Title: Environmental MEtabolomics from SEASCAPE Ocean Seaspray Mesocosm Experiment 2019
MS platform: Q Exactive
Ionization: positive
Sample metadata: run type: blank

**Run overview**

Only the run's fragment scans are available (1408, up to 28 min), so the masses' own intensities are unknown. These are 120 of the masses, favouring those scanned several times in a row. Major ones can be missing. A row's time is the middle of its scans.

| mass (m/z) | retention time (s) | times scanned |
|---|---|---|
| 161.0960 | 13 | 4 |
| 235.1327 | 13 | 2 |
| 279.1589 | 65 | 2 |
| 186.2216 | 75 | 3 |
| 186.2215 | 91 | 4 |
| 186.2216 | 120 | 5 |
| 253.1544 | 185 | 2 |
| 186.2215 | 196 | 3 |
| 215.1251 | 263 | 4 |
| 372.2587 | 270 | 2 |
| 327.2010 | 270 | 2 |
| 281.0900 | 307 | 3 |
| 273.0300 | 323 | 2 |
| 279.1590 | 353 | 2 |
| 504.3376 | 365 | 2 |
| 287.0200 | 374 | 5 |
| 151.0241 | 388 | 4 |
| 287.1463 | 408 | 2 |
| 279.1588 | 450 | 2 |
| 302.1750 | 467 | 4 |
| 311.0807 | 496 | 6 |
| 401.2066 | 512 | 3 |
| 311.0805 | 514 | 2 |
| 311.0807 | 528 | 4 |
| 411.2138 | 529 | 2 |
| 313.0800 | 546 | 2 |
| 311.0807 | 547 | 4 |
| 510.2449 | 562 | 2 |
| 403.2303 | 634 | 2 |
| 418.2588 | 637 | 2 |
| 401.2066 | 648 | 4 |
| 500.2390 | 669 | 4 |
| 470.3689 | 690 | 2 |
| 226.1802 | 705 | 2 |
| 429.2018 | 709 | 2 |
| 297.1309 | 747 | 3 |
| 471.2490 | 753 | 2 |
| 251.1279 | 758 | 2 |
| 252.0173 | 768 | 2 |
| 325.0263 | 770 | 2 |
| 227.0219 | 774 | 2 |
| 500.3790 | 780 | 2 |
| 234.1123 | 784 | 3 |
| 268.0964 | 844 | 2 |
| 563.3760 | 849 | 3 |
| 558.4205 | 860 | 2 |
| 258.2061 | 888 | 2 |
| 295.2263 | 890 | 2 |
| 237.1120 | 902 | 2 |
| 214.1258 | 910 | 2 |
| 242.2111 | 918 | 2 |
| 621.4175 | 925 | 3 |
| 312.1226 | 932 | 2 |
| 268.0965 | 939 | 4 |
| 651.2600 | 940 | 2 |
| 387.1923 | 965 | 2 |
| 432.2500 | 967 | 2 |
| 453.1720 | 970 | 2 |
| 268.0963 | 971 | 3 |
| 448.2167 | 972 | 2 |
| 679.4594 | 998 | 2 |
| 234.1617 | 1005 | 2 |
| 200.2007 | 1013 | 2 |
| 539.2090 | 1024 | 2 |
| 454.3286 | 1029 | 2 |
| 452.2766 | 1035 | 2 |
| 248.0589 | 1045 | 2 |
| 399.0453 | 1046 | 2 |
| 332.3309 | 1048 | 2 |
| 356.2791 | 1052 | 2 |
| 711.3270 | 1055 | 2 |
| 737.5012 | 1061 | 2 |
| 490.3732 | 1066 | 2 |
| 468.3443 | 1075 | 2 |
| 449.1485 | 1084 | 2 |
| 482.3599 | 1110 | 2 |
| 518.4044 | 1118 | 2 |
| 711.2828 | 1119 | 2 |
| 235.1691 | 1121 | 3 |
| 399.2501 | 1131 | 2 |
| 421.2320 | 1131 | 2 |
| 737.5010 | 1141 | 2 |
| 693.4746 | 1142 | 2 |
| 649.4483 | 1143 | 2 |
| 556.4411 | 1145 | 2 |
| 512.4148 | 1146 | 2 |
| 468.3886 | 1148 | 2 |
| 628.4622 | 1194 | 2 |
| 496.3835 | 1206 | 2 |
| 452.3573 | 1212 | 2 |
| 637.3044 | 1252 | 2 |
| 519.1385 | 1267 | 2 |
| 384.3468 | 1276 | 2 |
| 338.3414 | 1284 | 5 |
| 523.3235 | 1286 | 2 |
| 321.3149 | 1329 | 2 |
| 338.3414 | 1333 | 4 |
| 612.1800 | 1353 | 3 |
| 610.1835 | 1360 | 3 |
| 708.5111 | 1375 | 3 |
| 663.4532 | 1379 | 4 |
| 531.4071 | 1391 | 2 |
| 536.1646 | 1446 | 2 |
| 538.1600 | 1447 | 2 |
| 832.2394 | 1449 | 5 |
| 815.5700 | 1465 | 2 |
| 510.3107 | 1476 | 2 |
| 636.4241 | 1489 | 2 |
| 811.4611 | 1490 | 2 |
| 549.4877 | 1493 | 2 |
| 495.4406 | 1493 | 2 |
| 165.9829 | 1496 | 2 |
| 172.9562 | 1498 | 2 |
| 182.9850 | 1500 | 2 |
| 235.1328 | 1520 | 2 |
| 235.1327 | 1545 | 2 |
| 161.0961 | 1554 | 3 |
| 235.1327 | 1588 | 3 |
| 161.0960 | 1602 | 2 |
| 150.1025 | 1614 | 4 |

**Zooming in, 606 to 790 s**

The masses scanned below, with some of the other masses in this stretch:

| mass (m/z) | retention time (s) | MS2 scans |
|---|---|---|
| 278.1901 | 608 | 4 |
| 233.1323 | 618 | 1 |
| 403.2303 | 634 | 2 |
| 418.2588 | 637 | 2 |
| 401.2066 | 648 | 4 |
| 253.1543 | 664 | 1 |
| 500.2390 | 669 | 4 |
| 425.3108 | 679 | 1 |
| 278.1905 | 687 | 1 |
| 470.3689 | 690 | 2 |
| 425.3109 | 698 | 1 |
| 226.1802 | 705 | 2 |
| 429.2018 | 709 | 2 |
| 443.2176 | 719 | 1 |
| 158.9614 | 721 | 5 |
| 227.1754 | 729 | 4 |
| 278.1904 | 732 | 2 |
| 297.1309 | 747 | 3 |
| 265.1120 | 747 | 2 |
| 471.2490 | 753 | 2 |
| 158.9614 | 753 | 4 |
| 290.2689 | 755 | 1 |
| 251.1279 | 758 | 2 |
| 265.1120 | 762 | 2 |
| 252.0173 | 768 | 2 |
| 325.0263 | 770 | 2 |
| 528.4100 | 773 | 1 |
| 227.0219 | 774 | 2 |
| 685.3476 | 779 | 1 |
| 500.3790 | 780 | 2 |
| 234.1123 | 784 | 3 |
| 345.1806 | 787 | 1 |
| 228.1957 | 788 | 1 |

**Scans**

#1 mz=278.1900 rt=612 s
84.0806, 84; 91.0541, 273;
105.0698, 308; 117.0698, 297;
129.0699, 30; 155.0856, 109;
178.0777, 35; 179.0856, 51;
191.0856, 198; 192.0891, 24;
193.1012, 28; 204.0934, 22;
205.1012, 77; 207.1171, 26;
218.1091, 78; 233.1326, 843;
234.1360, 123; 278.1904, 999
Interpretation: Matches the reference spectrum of Amitriptyline. Formula C20H23N, ion [M+H]+, structure CN(C)CCC=C1c2ccccc2CCc2ccccc21. No standard was run, so an isomer is possible.
Assigned peaks:
84.0806 C5H10N+ loss of C15H14
91.0541 C7H7+ benzyl/tropylium
105.0698 C8H9+ loss of C12H15N
117.0698 C9H9+ loss of C11H15N
129.0699 C10H9+ loss of C10H15N
155.0856 C12H11+ loss of C8H13N
179.0856 C14H11+ loss of C6H13N
191.0856 C15H11+ loss of C5H13N
193.1012 C15H13+ loss of C5H11N
205.1012 C16H13+ from *C=C1c2ccccc2CCc2ccccc21
207.1171 C16H15+ from *C=C1c2ccccc2CCc2ccccc21
233.1326 C18H17+ loss of C2H7N
278.1904 C20H24N+ precursor

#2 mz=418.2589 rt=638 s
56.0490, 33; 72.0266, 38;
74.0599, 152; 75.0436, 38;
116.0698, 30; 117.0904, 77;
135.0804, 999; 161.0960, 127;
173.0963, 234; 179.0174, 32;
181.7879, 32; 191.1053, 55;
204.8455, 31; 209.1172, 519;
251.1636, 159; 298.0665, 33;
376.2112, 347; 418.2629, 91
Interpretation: Likely formula C24H35NO5 ([M+H]+, ion C24H36NO5+). Confidence 0.99.
Assigned peaks:
74.0599 C3H8NO+
117.0904 C6H13O2+
135.0804 C9H11O+
161.0960 C11H13O+
173.0963 C12H13O+
209.1172 C12H17O3+
251.1636 C15H23O3+ loss of C9H13NO2
376.2112 C21H30NO5+ loss of C3H6
418.2629 C24H36NO5+ precursor
Structure candidates for C24H35NO5 [M+H]+, most likely first:
CC(C)OCC(O)COc1ccc(C(C)(C)c2ccc(OCC(O)CN)cc2)cc1 (in silico) 0.14
none of these 0.86

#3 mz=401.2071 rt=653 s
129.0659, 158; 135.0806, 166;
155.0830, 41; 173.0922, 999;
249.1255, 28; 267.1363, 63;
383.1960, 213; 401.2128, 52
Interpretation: Likely formula C22H28N2O5 ([M+H]+, ion C22H29N2O5+). Confidence 0.99.
Assigned peaks:
129.0659 C5H9N2O2+
135.0806 C9H11O+
173.0922 C7H13N2O3+
383.1960 C22H27N2O4+ loss of H2O

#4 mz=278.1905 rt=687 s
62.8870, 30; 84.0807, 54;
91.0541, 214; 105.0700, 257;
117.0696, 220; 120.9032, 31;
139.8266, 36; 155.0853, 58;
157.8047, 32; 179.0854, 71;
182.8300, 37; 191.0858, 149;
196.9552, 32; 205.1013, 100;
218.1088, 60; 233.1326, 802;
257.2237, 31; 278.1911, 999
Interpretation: Ion formula C20H24N+; adduct and structure open. Confidence 1.00.
Assigned peaks:
84.0807 C5H10N+ loss of C15H14
91.0541 C7H7+ loss of C13H17N
105.0700 C8H9+ loss of C12H15N
117.0696 C9H9+ loss of C11H15N
155.0853 C12H11+ loss of C8H13N
179.0854 C14H11+ loss of C6H13N
191.0858 C15H11+ loss of C5H13N
205.1013 C16H13+ loss of C4H11N
233.1326 C18H17+ loss of C2H7N
278.1911 C20H24N+ precursor

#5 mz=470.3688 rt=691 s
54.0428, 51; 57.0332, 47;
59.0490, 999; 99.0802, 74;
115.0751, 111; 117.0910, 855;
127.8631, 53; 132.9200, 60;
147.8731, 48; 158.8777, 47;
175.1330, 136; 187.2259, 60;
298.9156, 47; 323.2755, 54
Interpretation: Likely formula C23H48O8 ([M+NH4]+, ion C23H52NO8+). Confidence 0.96.
Assigned peaks:
57.0332 C3H5O+
59.0490 C3H7O+
99.0802 C6H11O+
115.0751 C6H11O2+
117.0910 C6H13O2+
175.1330 C9H19O3+
Structure candidates for C23H48O8 [M+NH4]+, most likely first:
CCOCC(C)OCC(C)OCC(C)OCC(C)OCC(C)OCC(C)OCC(C)O 0.19
CCOC(C)COC(C)COC(C)COC(C)COC(C)COC(C)COC(C)CO 0.18
none of these 0.63

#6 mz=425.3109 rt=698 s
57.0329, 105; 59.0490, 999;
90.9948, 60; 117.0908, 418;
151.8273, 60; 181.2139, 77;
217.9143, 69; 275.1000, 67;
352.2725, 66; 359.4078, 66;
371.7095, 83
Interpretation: [M+H]+ of C21H44O8, probably PPG (7), CC(O)COC(C)COC(C)COC(C)COC(C)COC(C)COC(C)CO. A better scan would help confirm this. Confidence 0.77.
Assigned peaks:
57.0329 C3H5O+
59.0490 C3H7O+
117.0908 C6H13O2+
Structure candidates for C21H44O8 [M+H]+, most likely first:
PPG (7), CC(O)COC(C)COC(C)COC(C)COC(C)COC(C)COC(C)CO 0.77
none of these 0.23

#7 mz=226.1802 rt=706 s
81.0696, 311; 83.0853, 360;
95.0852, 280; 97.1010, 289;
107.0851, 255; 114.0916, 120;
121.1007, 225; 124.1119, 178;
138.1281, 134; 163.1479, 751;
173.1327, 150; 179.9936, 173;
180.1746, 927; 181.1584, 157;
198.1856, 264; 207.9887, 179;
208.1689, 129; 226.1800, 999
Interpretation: Ion formula C13H24NO2+; adduct and structure open. Confidence 1.00.
Assigned peaks:
81.0696 C6H9+ loss of C7H15NO2
83.0853 C6H11+ loss of C7H13NO2
95.0852 C7H11+ loss of C6H13NO2
97.1010 C7H13+ loss of C6H11NO2
107.0851 C8H11+ loss of C5H13NO2
114.0916 C6H12NO+ loss of C7H12O
121.1007 C9H13+ loss of C4H11NO2
124.1119 C8H14N+ loss of C5H10O2
138.1281 C9H16N+ loss of C4H8O2
163.1479 C12H19+ loss of CH5NO2
173.1327 C13H17+ loss of 2 H2O + NH3
180.1746 C12H22N+ loss of CH2O2
181.1584 C12H21O+ loss of CH3NO
198.1856 C12H24NO+ loss of CO
208.1689 C13H22NO+ loss of H2O
226.1800 C13H24NO2+ precursor
Structure candidates, most likely first:
13-amino-13-oxotridecanoic acid, NC(=O)CCCCCCCCCCCC(=O)O as [M+H-H2O]+ (in silico) 0.09
azacyclotetradecane-2,14-dione, O=C1CCCCCCCCCCCC(=O)N1 as [M+H]+ 0.03
12-(methylamino)-12-oxododecanoic acid, CNC(=O)CCCCCCCCCCC(=O)O as [M+H-H2O]+ 0.03
none of these 0.85

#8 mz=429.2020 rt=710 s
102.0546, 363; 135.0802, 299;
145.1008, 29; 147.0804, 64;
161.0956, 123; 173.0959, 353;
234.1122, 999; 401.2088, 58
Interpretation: Likely formula C23H28N2O6 ([M+H]+, ion C23H29N2O6+). Confidence 0.83.
Assigned peaks:
102.0546 C4H8NO2+
135.0802 C9H11O+
147.0804 C10H11O+
161.0956 C11H13O+
173.0959 C12H13O+
234.1122 C13H16NO3+ loss of C10H13NO3
Structure candidates for C23H28N2O6 [M+H]+, most likely first:
CC(C)(c1ccc(OCC(O)CNC=O)cc1)c1ccc(OCC2CNC(=O)O2)cc1 (in silico) 0.15
none of these 0.85

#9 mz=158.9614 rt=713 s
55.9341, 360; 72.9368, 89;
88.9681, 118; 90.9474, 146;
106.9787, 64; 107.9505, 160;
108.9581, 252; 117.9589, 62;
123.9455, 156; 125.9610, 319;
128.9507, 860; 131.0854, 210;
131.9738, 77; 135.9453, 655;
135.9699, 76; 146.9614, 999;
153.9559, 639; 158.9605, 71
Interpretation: Reads as salt cluster ion. Confidence 0.80.

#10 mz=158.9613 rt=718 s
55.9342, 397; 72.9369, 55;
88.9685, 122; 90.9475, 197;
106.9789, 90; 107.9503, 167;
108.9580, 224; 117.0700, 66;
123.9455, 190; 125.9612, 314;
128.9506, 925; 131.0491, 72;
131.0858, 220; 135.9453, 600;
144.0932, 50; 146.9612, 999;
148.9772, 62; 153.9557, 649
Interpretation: Reads as salt cluster ion. Confidence 0.80.

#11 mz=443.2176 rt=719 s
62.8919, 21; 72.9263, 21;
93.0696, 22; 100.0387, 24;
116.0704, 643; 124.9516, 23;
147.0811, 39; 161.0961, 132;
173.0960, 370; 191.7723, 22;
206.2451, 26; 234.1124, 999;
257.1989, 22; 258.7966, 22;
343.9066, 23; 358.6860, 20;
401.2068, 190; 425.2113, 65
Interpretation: Ion formula C24H31N2O6+; adduct and structure open. Confidence 0.99.
Assigned peaks:
116.0704 C5H10NO2+
161.0961 C11H13O+
173.0960 C12H13O+
234.1124 C13H16NO3+
401.2068 C22H29N2O5+ loss of C2H2O

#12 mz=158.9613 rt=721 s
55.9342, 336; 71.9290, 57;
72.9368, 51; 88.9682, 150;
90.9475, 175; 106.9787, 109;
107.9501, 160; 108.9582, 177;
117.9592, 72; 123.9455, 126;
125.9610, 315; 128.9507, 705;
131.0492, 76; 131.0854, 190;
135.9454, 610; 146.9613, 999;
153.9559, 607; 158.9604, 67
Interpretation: Reads as salt cluster ion. Confidence 0.80.

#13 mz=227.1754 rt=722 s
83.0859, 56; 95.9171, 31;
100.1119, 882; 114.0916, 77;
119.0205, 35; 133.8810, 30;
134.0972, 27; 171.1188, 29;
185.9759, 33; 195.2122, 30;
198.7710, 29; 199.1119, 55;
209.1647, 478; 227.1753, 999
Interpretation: Likely formula C12H22N2O2 ([M+H]+, ion C12H23N2O2+). Confidence 0.82.
Assigned peaks:
83.0859 C6H11+ loss of C6H12N2O2
100.1119 C6H14N+ loss of C6H9NO2
114.0916 C6H12NO+ loss of C6H11NO
209.1647 C12H21N2O+ loss of H2O
227.1753 C12H23N2O2+ precursor
Structure candidates for C12H22N2O2 [M+H]+, most likely first:
1,8-diazacyclotetradecane-2,7-dione, O=C1CCCCC(=O)NCCCCCCN1 0.37
none of these 0.63

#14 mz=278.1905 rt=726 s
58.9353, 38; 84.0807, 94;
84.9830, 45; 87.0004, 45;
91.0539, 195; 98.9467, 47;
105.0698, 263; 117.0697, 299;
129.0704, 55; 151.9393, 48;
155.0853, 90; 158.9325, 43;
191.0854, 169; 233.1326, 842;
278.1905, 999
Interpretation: Ion formula C20H24N+; adduct and structure open. Confidence 1.00.
Assigned peaks:
84.0807 C5H10N+ loss of C15H14
91.0539 C7H7+ loss of C13H17N
105.0698 C8H9+ loss of C12H15N
117.0697 C9H9+ loss of C11H15N
129.0704 C10H9+ loss of C10H15N
155.0853 C12H11+ loss of C8H13N
191.0854 C15H11+ loss of C5H13N
233.1326 C18H17+ loss of C2H7N
278.1905 C20H24N+ precursor

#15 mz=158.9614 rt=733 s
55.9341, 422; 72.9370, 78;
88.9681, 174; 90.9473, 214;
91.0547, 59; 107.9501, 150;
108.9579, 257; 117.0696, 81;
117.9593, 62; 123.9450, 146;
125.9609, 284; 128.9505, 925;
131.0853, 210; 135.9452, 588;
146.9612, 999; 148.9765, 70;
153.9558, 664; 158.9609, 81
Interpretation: Reads as salt cluster ion. Confidence 0.80.

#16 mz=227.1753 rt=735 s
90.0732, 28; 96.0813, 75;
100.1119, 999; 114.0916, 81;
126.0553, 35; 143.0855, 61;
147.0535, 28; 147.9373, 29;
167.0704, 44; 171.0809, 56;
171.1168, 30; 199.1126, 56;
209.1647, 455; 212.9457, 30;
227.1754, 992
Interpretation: Likely formula C12H22N2O2 ([M+H]+, ion C12H23N2O2+). Confidence 0.80.
Assigned peaks:
96.0813 C6H10N+ loss of C6H13NO2
100.1119 C6H14N+ loss of C6H9NO2
114.0916 C6H12NO+ loss of C6H11NO
209.1647 C12H21N2O+ loss of H2O
227.1754 C12H23N2O2+ precursor
Structure candidates for C12H22N2O2 [M+H]+, most likely first:
1,8-diazacyclotetradecane-2,7-dione, O=C1CCCCC(=O)NCCCCCCN1 0.36
none of these 0.64

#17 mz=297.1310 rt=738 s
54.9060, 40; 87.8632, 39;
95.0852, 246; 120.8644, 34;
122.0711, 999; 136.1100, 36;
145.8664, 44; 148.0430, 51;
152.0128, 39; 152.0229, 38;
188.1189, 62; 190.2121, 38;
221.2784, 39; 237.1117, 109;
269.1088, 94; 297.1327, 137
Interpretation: Small ions: 122.0711 C6H8N3+, 95.0852 C7H11+.

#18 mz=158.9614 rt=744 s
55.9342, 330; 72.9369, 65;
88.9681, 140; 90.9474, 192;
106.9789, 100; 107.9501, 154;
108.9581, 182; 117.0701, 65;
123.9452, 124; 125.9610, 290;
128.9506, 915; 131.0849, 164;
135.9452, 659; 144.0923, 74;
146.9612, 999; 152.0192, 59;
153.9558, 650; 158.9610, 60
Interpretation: Reads as salt cluster ion. Confidence 0.80.

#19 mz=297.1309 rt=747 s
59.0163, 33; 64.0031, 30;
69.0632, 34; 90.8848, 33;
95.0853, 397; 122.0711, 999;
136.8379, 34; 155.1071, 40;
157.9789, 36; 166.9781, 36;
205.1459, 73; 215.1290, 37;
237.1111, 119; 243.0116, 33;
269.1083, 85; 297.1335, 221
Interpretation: Tentative composition C13H22NaO6+. This spectrum alone may not be enough to confirm it.

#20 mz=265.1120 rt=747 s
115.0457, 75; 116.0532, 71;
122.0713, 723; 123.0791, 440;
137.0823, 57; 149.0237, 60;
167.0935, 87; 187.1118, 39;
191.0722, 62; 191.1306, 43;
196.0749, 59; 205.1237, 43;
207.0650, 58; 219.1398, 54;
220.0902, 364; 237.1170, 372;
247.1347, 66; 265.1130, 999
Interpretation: Mass differences fit CO to 237.1170, CH3NO to 220.0902. Small ions: 137.0823 C6H9N4+, 122.0713 C6H8N3+. Formula candidates: C12H17N4OS+ 0.28.

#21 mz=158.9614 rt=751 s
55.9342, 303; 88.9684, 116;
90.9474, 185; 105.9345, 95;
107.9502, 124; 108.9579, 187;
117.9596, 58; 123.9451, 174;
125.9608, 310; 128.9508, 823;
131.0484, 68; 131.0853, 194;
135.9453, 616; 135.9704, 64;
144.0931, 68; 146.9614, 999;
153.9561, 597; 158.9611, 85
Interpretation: Reads as salt cluster ion. Confidence 0.80.

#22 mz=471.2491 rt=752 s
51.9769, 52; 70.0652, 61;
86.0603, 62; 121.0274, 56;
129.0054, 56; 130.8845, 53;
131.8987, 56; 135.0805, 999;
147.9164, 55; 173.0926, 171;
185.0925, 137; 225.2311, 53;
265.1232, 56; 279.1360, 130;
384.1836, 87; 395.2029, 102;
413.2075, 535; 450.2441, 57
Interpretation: Small ions: 135.0805 C9H11O+, 86.0603 C4H8NO+, 70.0652 C4H8N+.

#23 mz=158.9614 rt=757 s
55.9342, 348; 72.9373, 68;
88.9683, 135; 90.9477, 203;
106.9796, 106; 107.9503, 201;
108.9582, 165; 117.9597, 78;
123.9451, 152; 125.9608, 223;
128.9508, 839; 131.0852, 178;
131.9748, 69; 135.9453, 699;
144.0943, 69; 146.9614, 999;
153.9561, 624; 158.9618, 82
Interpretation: Reads as salt cluster ion. Confidence 0.80.

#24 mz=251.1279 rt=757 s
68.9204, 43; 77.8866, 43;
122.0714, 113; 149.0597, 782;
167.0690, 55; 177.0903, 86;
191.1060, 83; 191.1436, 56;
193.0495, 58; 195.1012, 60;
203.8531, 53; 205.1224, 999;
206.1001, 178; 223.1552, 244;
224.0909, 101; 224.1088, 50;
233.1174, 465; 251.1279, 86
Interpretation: Likely formula C14H18O4 ([M+H]+, ion C14H19O4+). Confidence 0.95.
Assigned peaks:
149.0597 C9H9O2+ loss of C5H10O2
167.0690 C9H11O3+ loss of C5H8O
177.0903 C11H13O2+ loss of C3H6O2
191.1060 C12H15O2+ loss of C2H4O2
193.0495 C10H9O4+ loss of C4H10
195.1012 C11H15O3+ loss of C3H4O
205.1224 C13H17O2+ loss of CH2O2
233.1174 C14H17O3+ loss of H2O
251.1279 C14H19O4+ precursor
Structure candidates for C14H18O4 [M+H]+, most likely first:
5-(4-ethoxyphenyl)-3-methyl-5-oxopentanoic acid, CCOc1ccc(C(=O)CC(C)CC(=O)O)cc1 0.22
6-(4-ethoxyphenyl)-6-oxohexanoic acid, CCOc1ccc(C(=O)CCCCC(=O)O)cc1 0.17
none of these 0.61

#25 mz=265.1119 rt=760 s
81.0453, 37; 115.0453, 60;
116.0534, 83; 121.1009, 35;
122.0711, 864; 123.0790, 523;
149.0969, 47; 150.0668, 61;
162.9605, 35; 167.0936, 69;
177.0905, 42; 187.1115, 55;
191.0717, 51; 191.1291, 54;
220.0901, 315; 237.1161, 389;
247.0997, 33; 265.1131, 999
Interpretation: Mass differences fit CO to 237.1161, CH3NO to 220.0901. Formula candidates: C12H17N4OS+ 0.85. Under C12H17N4OS+: fragments: 237.1161 C11H17N4S+, 220.0901 C11H14N3S+, 191.1291 C10H15N4+, 150.0668 C7H8N3O+, 149.0969 C10H13O+, 122.0711 C6H8N3+, 121.1009 C9H13+, 116.0534 C5H10NS+, 81.0453 C4H5N2+.

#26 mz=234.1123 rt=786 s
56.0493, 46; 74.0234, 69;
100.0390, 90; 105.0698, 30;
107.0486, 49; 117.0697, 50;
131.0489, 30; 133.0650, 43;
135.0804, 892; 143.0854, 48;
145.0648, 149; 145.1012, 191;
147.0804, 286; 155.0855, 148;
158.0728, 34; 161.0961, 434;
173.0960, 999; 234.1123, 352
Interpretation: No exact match. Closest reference: Metaxalone, Cc1cc(C)cc(OCC2CNC(=O)O2)c1 ([M+H]+ 222.1125), shifted by +12.0000 (+C). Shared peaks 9, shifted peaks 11. That gives C13H15NO3 ([M+H]+). The link is tentative.
Assigned peaks:
56.0493 C3H6N+ loss of C10H10O3
74.0234 C2H4NO2+ loss of C11H12O
100.0390 C4H6NO2+ loss of C9H10O
105.0698 C8H9+ loss of C5H7NO3
107.0486 C7H7O+ loss of C6H9NO2
117.0697 C9H9+ loss of C4H7NO3
131.0489 C9H7O+ loss of C4H9NO2
135.0804 C9H11O+ loss of C4H5NO2
143.0854 C11H11+ loss of C2H5NO3
145.0648 C10H9O+ loss of C3H7NO2
145.1012 C11H13+ loss of C2H3NO3
147.0804 C10H11O+ loss of C3H5NO2
155.0855 C12H11+ loss of CH5NO3
161.0961 C11H13O+ loss of C2H3NO2
173.0960 C12H13O+ loss of CH3NO2
234.1123 C13H16NO3+ precursor

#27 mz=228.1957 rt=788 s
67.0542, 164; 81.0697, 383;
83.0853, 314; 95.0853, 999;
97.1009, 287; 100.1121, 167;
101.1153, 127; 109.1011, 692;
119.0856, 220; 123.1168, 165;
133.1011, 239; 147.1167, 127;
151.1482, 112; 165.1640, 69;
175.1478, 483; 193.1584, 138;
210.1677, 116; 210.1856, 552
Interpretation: Ion formula C13H26NO2+; adduct and structure open. Confidence 1.00.
Assigned peaks:
67.0542 C5H7+ loss of C8H19NO2
81.0697 C6H9+ loss of C7H17NO2
83.0853 C6H11+ loss of C7H15NO2
95.0853 C7H11+ loss of C6H15NO2
97.1009 C7H13+ loss of C6H13NO2
100.1121 C6H14N+ loss of C7H12O2
109.1011 C8H13+ loss of C5H13NO2
119.0856 C9H11+
123.1168 C9H15+ loss of C4H11NO2
133.1011 C10H13+
147.1167 C11H15+
151.1482 C11H19+ loss of C2H7NO2
165.1640 C12H21+ loss of CH5NO2
175.1478 C13H19+ loss of 2 H2O + NH3
193.1584 C13H21O+ loss of H2O + NH3
210.1856 C13H24NO+ loss of H2O

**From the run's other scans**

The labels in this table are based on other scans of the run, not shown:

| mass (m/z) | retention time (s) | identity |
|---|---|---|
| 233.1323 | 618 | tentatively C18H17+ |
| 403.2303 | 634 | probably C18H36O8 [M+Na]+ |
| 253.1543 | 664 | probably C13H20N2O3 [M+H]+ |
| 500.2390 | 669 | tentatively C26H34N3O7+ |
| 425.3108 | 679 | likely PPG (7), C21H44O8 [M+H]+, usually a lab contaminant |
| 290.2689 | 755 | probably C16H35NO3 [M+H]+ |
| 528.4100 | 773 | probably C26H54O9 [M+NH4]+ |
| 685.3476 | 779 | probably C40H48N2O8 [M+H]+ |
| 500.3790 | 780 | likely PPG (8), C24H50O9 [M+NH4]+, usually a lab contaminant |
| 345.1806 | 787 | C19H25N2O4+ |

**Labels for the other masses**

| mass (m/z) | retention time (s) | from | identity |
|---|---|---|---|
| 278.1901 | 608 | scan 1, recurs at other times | putatively Amitriptyline, C20H23N [M+H]+ (perhaps background, or a peak's tail) |
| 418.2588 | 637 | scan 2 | probably C24H35NO5 [M+H]+ |
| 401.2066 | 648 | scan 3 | probably C22H28N2O5 [M+H]+ |
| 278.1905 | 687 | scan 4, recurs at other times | C20H24N+ (perhaps background, or a peak's tail) |
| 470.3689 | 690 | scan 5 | probably C23H48O8 [M+NH4]+ |
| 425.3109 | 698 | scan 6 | likely PPG (7), C21H44O8 [M+H]+, usually a lab contaminant |
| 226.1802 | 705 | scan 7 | C13H24NO2+ |
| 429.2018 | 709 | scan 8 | probably C23H28N2O6 [M+H]+ |
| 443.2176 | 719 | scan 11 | C24H31N2O6+ |
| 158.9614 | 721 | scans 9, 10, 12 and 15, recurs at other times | probably a salt cluster ion (perhaps background, or a peak's tail) |
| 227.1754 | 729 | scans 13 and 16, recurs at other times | probably C12H22N2O2 [M+H]+ (perhaps background, or a peak's tail) |
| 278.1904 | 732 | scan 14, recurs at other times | C20H24N+ (perhaps background, or a peak's tail) |
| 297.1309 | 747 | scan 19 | tentatively C13H22NaO6+ |
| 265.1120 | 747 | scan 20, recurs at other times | unassigned (perhaps background, or a peak's tail) |
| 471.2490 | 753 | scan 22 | unassigned |
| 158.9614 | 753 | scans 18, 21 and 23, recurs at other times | probably a salt cluster ion (perhaps background, or a peak's tail) |
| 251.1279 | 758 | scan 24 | probably C14H18O4 [M+H]+ |
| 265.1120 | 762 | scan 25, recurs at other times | unassigned (perhaps background, or a peak's tail) |
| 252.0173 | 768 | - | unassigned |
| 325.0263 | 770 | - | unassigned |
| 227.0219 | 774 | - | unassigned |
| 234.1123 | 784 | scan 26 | probably C13H15NO3 [M+H]+ |
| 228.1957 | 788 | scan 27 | C13H26NO2+ |